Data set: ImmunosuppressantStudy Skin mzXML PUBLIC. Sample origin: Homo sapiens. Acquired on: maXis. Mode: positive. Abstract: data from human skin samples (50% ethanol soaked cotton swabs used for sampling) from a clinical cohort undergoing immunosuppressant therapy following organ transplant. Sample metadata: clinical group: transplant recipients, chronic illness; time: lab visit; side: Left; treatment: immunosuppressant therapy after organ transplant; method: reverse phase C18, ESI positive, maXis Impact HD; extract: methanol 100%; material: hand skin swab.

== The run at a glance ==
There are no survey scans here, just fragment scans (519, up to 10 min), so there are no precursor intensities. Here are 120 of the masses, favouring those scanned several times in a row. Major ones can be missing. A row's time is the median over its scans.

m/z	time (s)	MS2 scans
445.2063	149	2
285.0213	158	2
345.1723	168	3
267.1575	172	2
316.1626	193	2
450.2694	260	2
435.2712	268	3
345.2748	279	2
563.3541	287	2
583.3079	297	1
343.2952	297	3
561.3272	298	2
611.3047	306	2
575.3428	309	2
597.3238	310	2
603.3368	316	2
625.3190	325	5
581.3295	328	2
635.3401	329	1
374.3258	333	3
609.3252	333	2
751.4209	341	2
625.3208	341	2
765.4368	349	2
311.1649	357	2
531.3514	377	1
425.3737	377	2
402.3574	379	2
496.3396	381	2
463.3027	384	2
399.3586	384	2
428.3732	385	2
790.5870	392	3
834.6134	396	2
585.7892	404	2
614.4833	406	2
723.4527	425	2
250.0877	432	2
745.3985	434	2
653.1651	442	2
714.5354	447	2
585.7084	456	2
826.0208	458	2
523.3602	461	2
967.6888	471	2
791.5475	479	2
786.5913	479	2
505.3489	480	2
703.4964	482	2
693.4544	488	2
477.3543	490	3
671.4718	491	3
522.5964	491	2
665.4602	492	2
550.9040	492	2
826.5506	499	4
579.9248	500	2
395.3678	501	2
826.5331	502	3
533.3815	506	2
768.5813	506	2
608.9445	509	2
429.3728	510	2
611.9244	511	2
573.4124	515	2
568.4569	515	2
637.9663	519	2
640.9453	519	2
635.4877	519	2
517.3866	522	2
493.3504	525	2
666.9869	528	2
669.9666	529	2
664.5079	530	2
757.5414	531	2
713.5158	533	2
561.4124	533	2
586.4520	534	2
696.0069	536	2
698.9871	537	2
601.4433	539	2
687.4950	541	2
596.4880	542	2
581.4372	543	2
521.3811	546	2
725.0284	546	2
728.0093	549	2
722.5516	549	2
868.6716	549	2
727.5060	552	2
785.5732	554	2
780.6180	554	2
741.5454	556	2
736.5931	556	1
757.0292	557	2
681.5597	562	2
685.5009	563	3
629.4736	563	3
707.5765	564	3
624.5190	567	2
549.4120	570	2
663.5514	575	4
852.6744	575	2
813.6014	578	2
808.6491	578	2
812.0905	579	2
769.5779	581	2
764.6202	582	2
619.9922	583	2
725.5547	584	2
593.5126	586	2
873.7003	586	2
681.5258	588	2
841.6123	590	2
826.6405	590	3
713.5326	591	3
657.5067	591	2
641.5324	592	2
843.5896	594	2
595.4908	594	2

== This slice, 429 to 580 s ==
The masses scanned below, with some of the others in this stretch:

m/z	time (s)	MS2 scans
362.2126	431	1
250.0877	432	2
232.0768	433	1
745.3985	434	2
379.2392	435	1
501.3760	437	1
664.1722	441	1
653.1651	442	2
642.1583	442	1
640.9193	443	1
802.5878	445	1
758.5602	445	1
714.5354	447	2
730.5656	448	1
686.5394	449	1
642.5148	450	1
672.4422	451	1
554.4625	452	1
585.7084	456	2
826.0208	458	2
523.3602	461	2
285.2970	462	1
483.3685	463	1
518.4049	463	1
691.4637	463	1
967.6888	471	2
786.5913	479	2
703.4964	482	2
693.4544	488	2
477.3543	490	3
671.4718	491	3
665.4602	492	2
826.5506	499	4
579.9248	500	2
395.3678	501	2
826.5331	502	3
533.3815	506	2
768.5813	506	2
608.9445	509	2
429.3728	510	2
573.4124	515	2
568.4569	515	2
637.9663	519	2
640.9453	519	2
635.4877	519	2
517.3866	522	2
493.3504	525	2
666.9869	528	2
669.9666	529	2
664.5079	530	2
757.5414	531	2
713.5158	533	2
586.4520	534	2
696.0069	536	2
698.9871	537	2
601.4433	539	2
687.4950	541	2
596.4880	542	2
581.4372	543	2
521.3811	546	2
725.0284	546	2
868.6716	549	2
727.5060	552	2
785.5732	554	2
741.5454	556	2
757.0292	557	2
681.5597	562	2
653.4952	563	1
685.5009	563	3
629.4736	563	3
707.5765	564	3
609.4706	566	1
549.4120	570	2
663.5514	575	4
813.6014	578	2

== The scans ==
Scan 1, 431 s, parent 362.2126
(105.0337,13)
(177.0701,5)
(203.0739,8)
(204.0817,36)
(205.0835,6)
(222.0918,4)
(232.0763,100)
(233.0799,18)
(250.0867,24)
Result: Neutral formula C24H27NO2 ([M+H]+); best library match Octocrylene, SMILES CCCCC(CC)COC(=O)C(C#N)=C(c1ccccc1)c1ccccc1. (Benzenoids / Benzene and substituted derivatives).
Assigned peaks: m/z 250.0867 C16H12NO2+ from *OC(=O)C(C#N)=C(c1ccccc1)c1ccccc1 | m/z 232.0763 C16H10NO+ from *C(=O)C(C#N)=C(c1ccccc1)c1ccccc1 | m/z 204.0817 C15H10N+ from *C(C#N)=C(c1ccccc1)c1ccccc1 | m/z 177.0701 C14H9+ (loss of C10H19NO2) | m/z 105.0337 C7H5O+

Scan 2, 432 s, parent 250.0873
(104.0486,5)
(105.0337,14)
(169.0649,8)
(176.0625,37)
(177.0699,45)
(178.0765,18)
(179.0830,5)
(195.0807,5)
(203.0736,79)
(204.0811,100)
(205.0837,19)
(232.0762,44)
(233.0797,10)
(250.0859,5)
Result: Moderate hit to 2-Cyano-3,3-diphenylacrylic acid, N#CC(C(=O)O)=C(c1ccccc1)c1ccccc1; C16H11NO2 as [M+H]+. The formula is firmer than the structure.
Assigned peaks: m/z 250.0859 precursor | m/z 232.0762 C16H10NO+ (loss of H2O) | m/z 204.0811 C15H10N+ (loss of CH2O2) | m/z 203.0736 C15H9N+• | m/z 177.0699 C14H9+ (loss of C2H3NO2) | m/z 176.0625 C14H8+• | m/z 105.0337 C7H5O+ (loss of C9H7NO)

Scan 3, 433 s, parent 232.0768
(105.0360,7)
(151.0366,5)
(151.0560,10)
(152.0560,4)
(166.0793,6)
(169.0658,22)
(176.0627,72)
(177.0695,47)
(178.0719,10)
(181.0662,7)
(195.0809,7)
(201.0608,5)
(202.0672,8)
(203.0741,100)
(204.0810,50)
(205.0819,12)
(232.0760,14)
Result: Elutes with scan 2, and the two masses fit one molecule, C16H11NO2, as [M+H]+ there and [M+H-H2O]+ here. The ion is then C16H10NO+.
Assigned peaks: m/z 232.0760 precursor | m/z 204.0810 C15H10N+ (loss of CO) | m/z 203.0741 C15H9N+• | m/z 177.0695 C14H9+ (loss of C2HNO) | m/z 176.0627 C14H8+•

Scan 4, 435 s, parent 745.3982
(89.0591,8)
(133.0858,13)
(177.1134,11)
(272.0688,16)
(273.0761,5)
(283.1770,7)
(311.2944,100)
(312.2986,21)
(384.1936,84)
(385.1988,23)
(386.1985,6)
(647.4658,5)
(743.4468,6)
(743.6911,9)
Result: Appears at about the same time as scan 1, and together they fit one molecule, C24H27NO2, as [M+H]+ there and [2M+Na]+ here. The ion is then C48H54N2NaO4+.
Assigned peaks: m/z 311.2944 C20H39O2+ | m/z 283.1770 C16H24N2NaO+ | m/z 272.0688 C16H11NNaO2+

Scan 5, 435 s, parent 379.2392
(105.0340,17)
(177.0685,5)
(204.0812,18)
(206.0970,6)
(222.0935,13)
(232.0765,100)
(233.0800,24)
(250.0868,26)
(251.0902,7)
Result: Appears at about the same time as scan 1, and the two masses fit one molecule, C24H27NO2, as [M+H]+ there and [M+NH4]+ here. That would make the ion C24H31N2O2+.

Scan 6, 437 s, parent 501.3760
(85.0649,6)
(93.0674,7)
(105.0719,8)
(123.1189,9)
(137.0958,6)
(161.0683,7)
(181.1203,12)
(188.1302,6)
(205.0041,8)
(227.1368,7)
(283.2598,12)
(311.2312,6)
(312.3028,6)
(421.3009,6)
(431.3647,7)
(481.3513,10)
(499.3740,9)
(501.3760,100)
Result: Best ion formula, uncertain: C26H54NaO7+. This ion alone may not settle the call.

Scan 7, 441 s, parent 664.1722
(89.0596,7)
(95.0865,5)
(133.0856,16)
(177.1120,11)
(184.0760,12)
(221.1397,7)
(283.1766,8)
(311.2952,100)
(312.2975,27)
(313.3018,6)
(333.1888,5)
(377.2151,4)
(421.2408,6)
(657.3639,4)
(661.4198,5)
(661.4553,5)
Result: Small ions: 95.0865 C7H11+, 89.0596 C4H9O2+.

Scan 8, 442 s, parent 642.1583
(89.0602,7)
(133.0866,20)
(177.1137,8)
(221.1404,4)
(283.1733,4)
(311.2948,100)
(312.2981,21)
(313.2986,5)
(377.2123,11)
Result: Small ions: 133.0866 C6H13O3+, 89.0602 C4H9O2+. Often a marker: 133.0866 (polyethylene glycol unit); isomers are possible.

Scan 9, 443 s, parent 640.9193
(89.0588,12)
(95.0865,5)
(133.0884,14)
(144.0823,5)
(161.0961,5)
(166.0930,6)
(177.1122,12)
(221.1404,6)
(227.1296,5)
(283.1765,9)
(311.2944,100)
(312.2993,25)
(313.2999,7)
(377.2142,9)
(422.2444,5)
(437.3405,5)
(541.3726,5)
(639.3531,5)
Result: Small ions: 95.0865 C7H11+, 89.0588 C4H9O2+.

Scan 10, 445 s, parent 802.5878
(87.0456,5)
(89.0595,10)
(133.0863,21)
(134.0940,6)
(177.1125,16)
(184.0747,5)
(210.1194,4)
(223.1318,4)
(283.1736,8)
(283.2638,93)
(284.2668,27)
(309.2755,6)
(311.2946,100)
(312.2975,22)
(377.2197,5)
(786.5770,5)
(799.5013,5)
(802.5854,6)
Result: [M+NH4]+ of C40H80O14; a weak lead is CCCCCCCCCCCCCCCC(=O)OCCOCCOCCOCCOCCOCCOCCOCCOCCOCCOCCOCCO or something close to it. (p = 0.64).
Assigned peaks: m/z 802.5854 precursor | m/z 311.2946 C20H39O2+ | m/z 283.1736 C12H27O7+ | m/z 223.1318 C13H19O3+ | m/z 184.0747 C12H10NO+ | m/z 177.1125 C8H17O4+ | m/z 133.0863 C6H13O3+ | m/z 89.0595 C4H9O2+

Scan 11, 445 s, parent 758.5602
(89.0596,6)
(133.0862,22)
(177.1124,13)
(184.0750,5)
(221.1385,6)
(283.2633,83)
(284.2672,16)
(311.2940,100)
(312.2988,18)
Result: [M+NH4]+ of C38H76O13; a weak lead is CCCCCCCCCCCCCCCC(=O)OCCOCCOCCOCCOCCOCCOCCOCCOCCOCCOCCO or something close to it. (p = 0.63).
Assigned peaks: m/z 311.2940 C20H39O2+ | m/z 221.1385 C10H21O5+ | m/z 184.0750 C12H10NO+ | m/z 177.1124 C8H17O4+ | m/z 133.0862 C6H13O3+ | m/z 89.0596 C4H9O2+

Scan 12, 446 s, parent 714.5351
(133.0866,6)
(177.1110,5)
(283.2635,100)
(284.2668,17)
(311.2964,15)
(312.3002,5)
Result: [M+NH4]+ of C36H72O12; probably CCCCCCCCCCCCCCCC(=O)OCCOCCOCCOCCOCCOCCOCCOCCOCCOCCO or a near isomer. (p = 0.72). Likely class: Fatty Acyls.
Assigned peaks: m/z 311.2964 C20H39O2+ | m/z 133.0866 C6H13O3+

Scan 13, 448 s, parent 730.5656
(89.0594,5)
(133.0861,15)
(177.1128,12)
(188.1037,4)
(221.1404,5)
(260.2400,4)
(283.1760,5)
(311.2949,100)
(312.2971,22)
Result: Best ion formula, uncertain: C37H80NO12+. (p = 0.57).
Chance of each structure for C37H76O12 [M+NH4]+: CCCCCCCCCCCCCCCOCCOCCOCCOCCOCCOCCOCCOCCOCCOCCOCCO (0.25) | something else (0.75)
Assigned peaks: m/z 311.2949 C20H39O2+ | m/z 283.1760 C12H27O7+ | m/z 177.1128 C8H17O4+ | m/z 133.0861 C6H13O3+ | m/z 89.0594 C4H9O2+

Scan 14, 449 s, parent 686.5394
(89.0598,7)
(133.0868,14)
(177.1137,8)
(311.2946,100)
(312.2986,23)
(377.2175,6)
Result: [M+NH4]+ of C35H72O11; a weak lead is CCCCCCCCCCCCCCCOCCOCCOCCOCCOCCOCCOCCOCCOCCOCCO or something close to it. (p = 0.53).
Assigned peaks: m/z 377.2175 C18H33O8+ | m/z 311.2946 C20H39O2+ | m/z 133.0868 C6H13O3+ | m/z 89.0598 C4H9O2+

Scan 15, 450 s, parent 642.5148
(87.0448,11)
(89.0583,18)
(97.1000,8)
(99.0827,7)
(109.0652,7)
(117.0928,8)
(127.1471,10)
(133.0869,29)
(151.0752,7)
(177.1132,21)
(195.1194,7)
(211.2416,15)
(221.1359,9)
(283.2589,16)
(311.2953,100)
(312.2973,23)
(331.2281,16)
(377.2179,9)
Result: Best ion formula, uncertain: C33H72NO10+. (p = 0.58).
Chance of each structure for C33H68O10 [M+NH4]+: CCCCCCCCCCCCCCCOCCOCCOCCOCCOCCOCCOCCOCCOCCO (0.13) | something else (0.87)
Assigned peaks: m/z 331.2281 C21H31O3+ | m/z 311.2953 C20H39O2+ | m/z 211.2416 C15H31+ | m/z 177.1132 C8H17O4+ | m/z 151.0752 C9H11O2+ | m/z 133.0869 C6H13O3+ | m/z 109.0652 C7H9O+ | m/z 87.0448 C4H7O2+

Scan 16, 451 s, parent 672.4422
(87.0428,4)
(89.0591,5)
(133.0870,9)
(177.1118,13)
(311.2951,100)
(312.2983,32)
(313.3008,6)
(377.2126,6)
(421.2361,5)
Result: Small ions: 133.0870 C6H13O3+, 89.0591 C4H9O2+.

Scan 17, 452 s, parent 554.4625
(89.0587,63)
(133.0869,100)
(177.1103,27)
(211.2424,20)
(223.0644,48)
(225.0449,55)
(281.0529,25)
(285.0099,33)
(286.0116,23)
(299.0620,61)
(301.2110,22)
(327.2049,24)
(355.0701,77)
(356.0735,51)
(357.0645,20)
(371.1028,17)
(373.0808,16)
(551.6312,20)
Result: Small ions: 133.0869 C6H13O3+, 89.0587 C4H9O2+. Often a marker: 133.0869 (polyethylene glycol unit), 89.0587 (polyethylene glycol unit); isomers are possible.

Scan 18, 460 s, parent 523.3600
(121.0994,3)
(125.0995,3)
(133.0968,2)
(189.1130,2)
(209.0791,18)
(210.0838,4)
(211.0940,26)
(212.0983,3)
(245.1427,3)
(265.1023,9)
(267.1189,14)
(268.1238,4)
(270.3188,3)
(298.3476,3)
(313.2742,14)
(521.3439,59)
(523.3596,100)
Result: Ion formula C28H52NaO7+; adduct and structure open. (p = 1.00).
Assigned peaks: m/z 523.3596 precursor | m/z 313.2742 C19H37O3+ | m/z 267.1189 C12H20NaO5+ | m/z 211.0940 C9H16NaO4+ | m/z 209.0791 C9H14NaO4+ | m/z 189.1130 C9H17O4+

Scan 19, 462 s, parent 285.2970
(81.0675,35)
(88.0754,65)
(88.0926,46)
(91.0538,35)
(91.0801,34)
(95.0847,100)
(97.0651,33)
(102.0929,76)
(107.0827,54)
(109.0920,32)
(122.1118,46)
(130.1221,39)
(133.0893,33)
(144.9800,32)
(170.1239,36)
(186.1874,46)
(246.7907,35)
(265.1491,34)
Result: Unassigned.

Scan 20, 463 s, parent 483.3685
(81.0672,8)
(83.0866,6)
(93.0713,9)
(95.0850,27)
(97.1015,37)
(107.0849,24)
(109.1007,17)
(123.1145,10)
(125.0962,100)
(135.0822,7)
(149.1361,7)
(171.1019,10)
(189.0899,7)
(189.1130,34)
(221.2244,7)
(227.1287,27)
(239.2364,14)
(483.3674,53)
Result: Best ion formula, uncertain: C28H51O6+. Possibly formed in the source. (p = 0.66).
Assigned peaks: m/z 483.3674 precursor | m/z 239.2364 C16H31O+ | m/z 227.1287 C12H19O4+ | m/z 189.1130 C9H17O4+ | m/z 189.0899 C12H13O2+ | m/z 171.1019 C9H15O3+ | m/z 125.0962 C8H13O+ | m/z 109.1007 C8H13+ | m/z 107.0849 C8H11+ | m/z 97.1015 C7H13+ | m/z 95.0850 C7H11+ | m/z 83.0866 C6H11+

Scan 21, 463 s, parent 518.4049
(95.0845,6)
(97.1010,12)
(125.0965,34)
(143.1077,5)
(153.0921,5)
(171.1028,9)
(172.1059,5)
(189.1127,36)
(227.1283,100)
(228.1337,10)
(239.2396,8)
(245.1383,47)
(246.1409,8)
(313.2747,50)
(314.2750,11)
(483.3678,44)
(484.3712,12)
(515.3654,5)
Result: Best ion formula, uncertain: C28H56NO7+.
Assigned peaks: m/z 483.3678 C28H51O6+ (loss of H2O + NH3) | m/z 313.2747 C19H37O3+ | m/z 245.1383 C12H21O5+ | m/z 227.1283 C12H19O4+ | m/z 189.1127 C9H17O4+ | m/z 171.1028 C9H15O3+ | m/z 153.0921 C9H13O2+ | m/z 143.1077 C8H15O2+ | m/z 125.0965 C8H13O+ | m/z 97.1010 C7H13+

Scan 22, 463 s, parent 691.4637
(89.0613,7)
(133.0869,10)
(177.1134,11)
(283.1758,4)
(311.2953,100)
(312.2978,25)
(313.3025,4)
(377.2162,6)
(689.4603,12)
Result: Best ion formula, uncertain: C36H67O12+. (p = 0.56).
Chance of each structure for C36H66O12 [M+H]+: Octoxynol-11, CC(C)(C)CC(C)(C)c1ccc(OCCOCCOCCOCCOCCOCCOCCOCCOCCOCCOCCO)cc1 (0.19) | CCCCCCCCOCCOCCOCCOCCOCCOCCOCCOCCOCCOCCOCCOc1ccccc1 (0.03) | something else (0.78)
Assigned peaks: m/z 377.2162 C18H33O8+ | m/z 311.2953 C20H39O2+ | m/z 283.1758 C12H27O7+ | m/z 133.0869 C6H13O3+

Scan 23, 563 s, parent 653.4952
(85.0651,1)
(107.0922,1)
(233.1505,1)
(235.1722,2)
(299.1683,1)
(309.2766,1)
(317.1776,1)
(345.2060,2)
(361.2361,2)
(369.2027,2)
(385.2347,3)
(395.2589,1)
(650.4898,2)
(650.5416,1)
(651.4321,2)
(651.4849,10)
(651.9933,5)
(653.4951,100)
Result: Small ions: 85.0651 C5H9O+.

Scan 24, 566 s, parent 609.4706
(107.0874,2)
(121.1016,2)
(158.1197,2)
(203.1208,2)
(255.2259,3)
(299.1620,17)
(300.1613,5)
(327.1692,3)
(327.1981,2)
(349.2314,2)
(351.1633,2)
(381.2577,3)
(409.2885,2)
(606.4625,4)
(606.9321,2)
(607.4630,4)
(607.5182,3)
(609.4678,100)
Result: Small ions: 121.1016 C9H13+.

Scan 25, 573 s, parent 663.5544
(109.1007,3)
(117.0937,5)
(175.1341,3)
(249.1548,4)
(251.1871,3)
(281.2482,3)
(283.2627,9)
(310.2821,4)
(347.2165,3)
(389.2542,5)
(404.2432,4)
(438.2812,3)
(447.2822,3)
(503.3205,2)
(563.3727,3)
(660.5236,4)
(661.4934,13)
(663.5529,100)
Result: Best ion formula, uncertain: C41H75O6+. A better scan would help confirm this.

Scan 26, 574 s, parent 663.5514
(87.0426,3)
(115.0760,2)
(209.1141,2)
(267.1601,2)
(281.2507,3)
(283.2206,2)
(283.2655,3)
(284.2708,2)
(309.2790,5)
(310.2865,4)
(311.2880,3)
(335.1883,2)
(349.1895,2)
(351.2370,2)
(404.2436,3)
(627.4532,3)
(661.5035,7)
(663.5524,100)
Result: Best ion formula, uncertain: C41H75O6+. A better scan would help confirm this.

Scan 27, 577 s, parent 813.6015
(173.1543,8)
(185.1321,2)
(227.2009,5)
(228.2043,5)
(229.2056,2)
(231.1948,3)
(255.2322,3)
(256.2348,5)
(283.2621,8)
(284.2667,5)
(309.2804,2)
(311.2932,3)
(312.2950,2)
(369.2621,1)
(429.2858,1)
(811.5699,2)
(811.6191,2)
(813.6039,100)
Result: Likely formula C44H86O11 ([M+Na]+, ion C44H86NaO11+). This ion alone may not settle the call. (p = 0.70).
Assigned peaks: m/z 813.6039 precursor | m/z 429.2858 C23H41O7+ | m/z 311.2932 C20H39O2+ | m/z 309.2804 C20H37O2+ | m/z 255.2322 C16H31O2+ | m/z 231.1948 C13H27O3+ | m/z 227.2009 C14H27O2+ | m/z 185.1321 C14H17+ | m/z 173.1543 C10H21O2+

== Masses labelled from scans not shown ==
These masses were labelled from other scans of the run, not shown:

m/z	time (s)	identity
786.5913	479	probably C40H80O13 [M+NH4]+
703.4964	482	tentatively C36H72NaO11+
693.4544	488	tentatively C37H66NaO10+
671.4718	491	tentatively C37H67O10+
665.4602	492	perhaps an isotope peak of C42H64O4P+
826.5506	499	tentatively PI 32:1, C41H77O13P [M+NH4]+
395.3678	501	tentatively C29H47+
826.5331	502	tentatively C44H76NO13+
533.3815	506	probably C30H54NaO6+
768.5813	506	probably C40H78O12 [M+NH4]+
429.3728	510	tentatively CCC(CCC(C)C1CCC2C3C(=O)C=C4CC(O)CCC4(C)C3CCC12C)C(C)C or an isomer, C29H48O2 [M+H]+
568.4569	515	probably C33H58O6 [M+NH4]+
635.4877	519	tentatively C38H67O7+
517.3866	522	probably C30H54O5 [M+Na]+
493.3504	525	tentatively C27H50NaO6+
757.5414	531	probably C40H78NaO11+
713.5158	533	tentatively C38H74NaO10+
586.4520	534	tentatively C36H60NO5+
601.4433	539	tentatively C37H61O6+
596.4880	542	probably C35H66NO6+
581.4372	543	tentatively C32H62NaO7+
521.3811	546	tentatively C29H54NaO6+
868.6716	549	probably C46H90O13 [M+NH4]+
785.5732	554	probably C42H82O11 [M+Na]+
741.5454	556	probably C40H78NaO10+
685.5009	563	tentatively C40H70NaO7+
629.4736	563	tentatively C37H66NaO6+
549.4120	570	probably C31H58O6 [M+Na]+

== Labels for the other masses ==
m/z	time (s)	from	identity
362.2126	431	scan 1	putatively Octocrylene, C24H27NO2 [M+H]+, usually a lab contaminant
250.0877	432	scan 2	tentatively 2-Cyano-3,3-diphenylacrylic acid or an isomer, C16H11NO2 [M+H]+
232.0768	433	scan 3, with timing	probably [M+H-H2O]+ of the molecule that gives 250.0877 (tentatively 2-Cyano-3,3-diphenylacrylic acid or an isomer)
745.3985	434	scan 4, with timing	probably [2M+Na]+ of the molecule that gives 362.2126 (putatively Octocrylene), usually a lab contaminant
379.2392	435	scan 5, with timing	probably [M+NH4]+ of the molecule that gives 362.2126 (putatively Octocrylene), usually a lab contaminant
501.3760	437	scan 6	tentatively C26H54NaO7+
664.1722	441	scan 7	no label
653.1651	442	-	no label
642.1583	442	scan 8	no label
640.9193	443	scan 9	no label
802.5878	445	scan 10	tentatively CCCCCCCCCCCCCCCC(=O)OCCOCCOCCOCCOCCOCCOCCOCCOCCOCCOCCOCCO or an isomer, C40H80O14 [M+NH4]+, usually a lab contaminant
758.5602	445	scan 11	tentatively CCCCCCCCCCCCCCCC(=O)OCCOCCOCCOCCOCCOCCOCCOCCOCCOCCOCCO or an isomer, C38H76O13 [M+NH4]+, usually a lab contaminant
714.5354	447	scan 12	likely CCCCCCCCCCCCCCCC(=O)OCCOCCOCCOCCOCCOCCOCCOCCOCCOCCO or an isomer, C36H72O12 [M+NH4]+, usually a lab contaminant
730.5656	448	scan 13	tentatively C37H80NO12+
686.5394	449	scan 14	tentatively CCCCCCCCCCCCCCCOCCOCCOCCOCCOCCOCCOCCOCCOCCOCCO or an isomer, C35H72O11 [M+NH4]+, usually a lab contaminant
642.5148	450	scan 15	tentatively C33H72NO10+
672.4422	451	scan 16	no label
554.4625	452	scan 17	no label
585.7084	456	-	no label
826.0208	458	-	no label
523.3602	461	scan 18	C28H52NaO7+
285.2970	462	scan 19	no label
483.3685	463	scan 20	tentatively C28H51O6+
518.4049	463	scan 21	tentatively C28H56NO7+
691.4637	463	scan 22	tentatively C36H67O12+
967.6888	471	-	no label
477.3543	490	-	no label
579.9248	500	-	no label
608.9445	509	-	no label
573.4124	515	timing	probably [M+Na]+ of the molecule that gives 568.4569 (C33H58O6)
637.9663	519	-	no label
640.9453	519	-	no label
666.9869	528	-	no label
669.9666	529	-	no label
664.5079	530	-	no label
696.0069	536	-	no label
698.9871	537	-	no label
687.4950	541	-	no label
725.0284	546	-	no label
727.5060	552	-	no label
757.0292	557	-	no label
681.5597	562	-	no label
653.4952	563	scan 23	no label
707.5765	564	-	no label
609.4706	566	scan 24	no label
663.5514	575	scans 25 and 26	tentatively C41H75O6+
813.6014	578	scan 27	probably C44H86O11 [M+Na]+

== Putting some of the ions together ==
- At 431 s, 3 masses probably come from one molecule, putatively Octocrylene (C24H27NO2), usually a lab contaminant: 362.2126 [M+H]+, 379.2392 [M+NH4]+ and 745.3985 [2M+Na]+.
- At 432 s, 2 masses probably come from one molecule, tentatively 2-Cyano-3,3-diphenylacrylic acid or an isomer (C16H11NO2): 250.0877 [M+H]+ and 232.0768 [M+H-H2O]+.
- At 515 s, 2 masses probably come from one molecule, C33H58O6: 568.4569 [M+NH4]+ and 573.4124 [M+Na]+.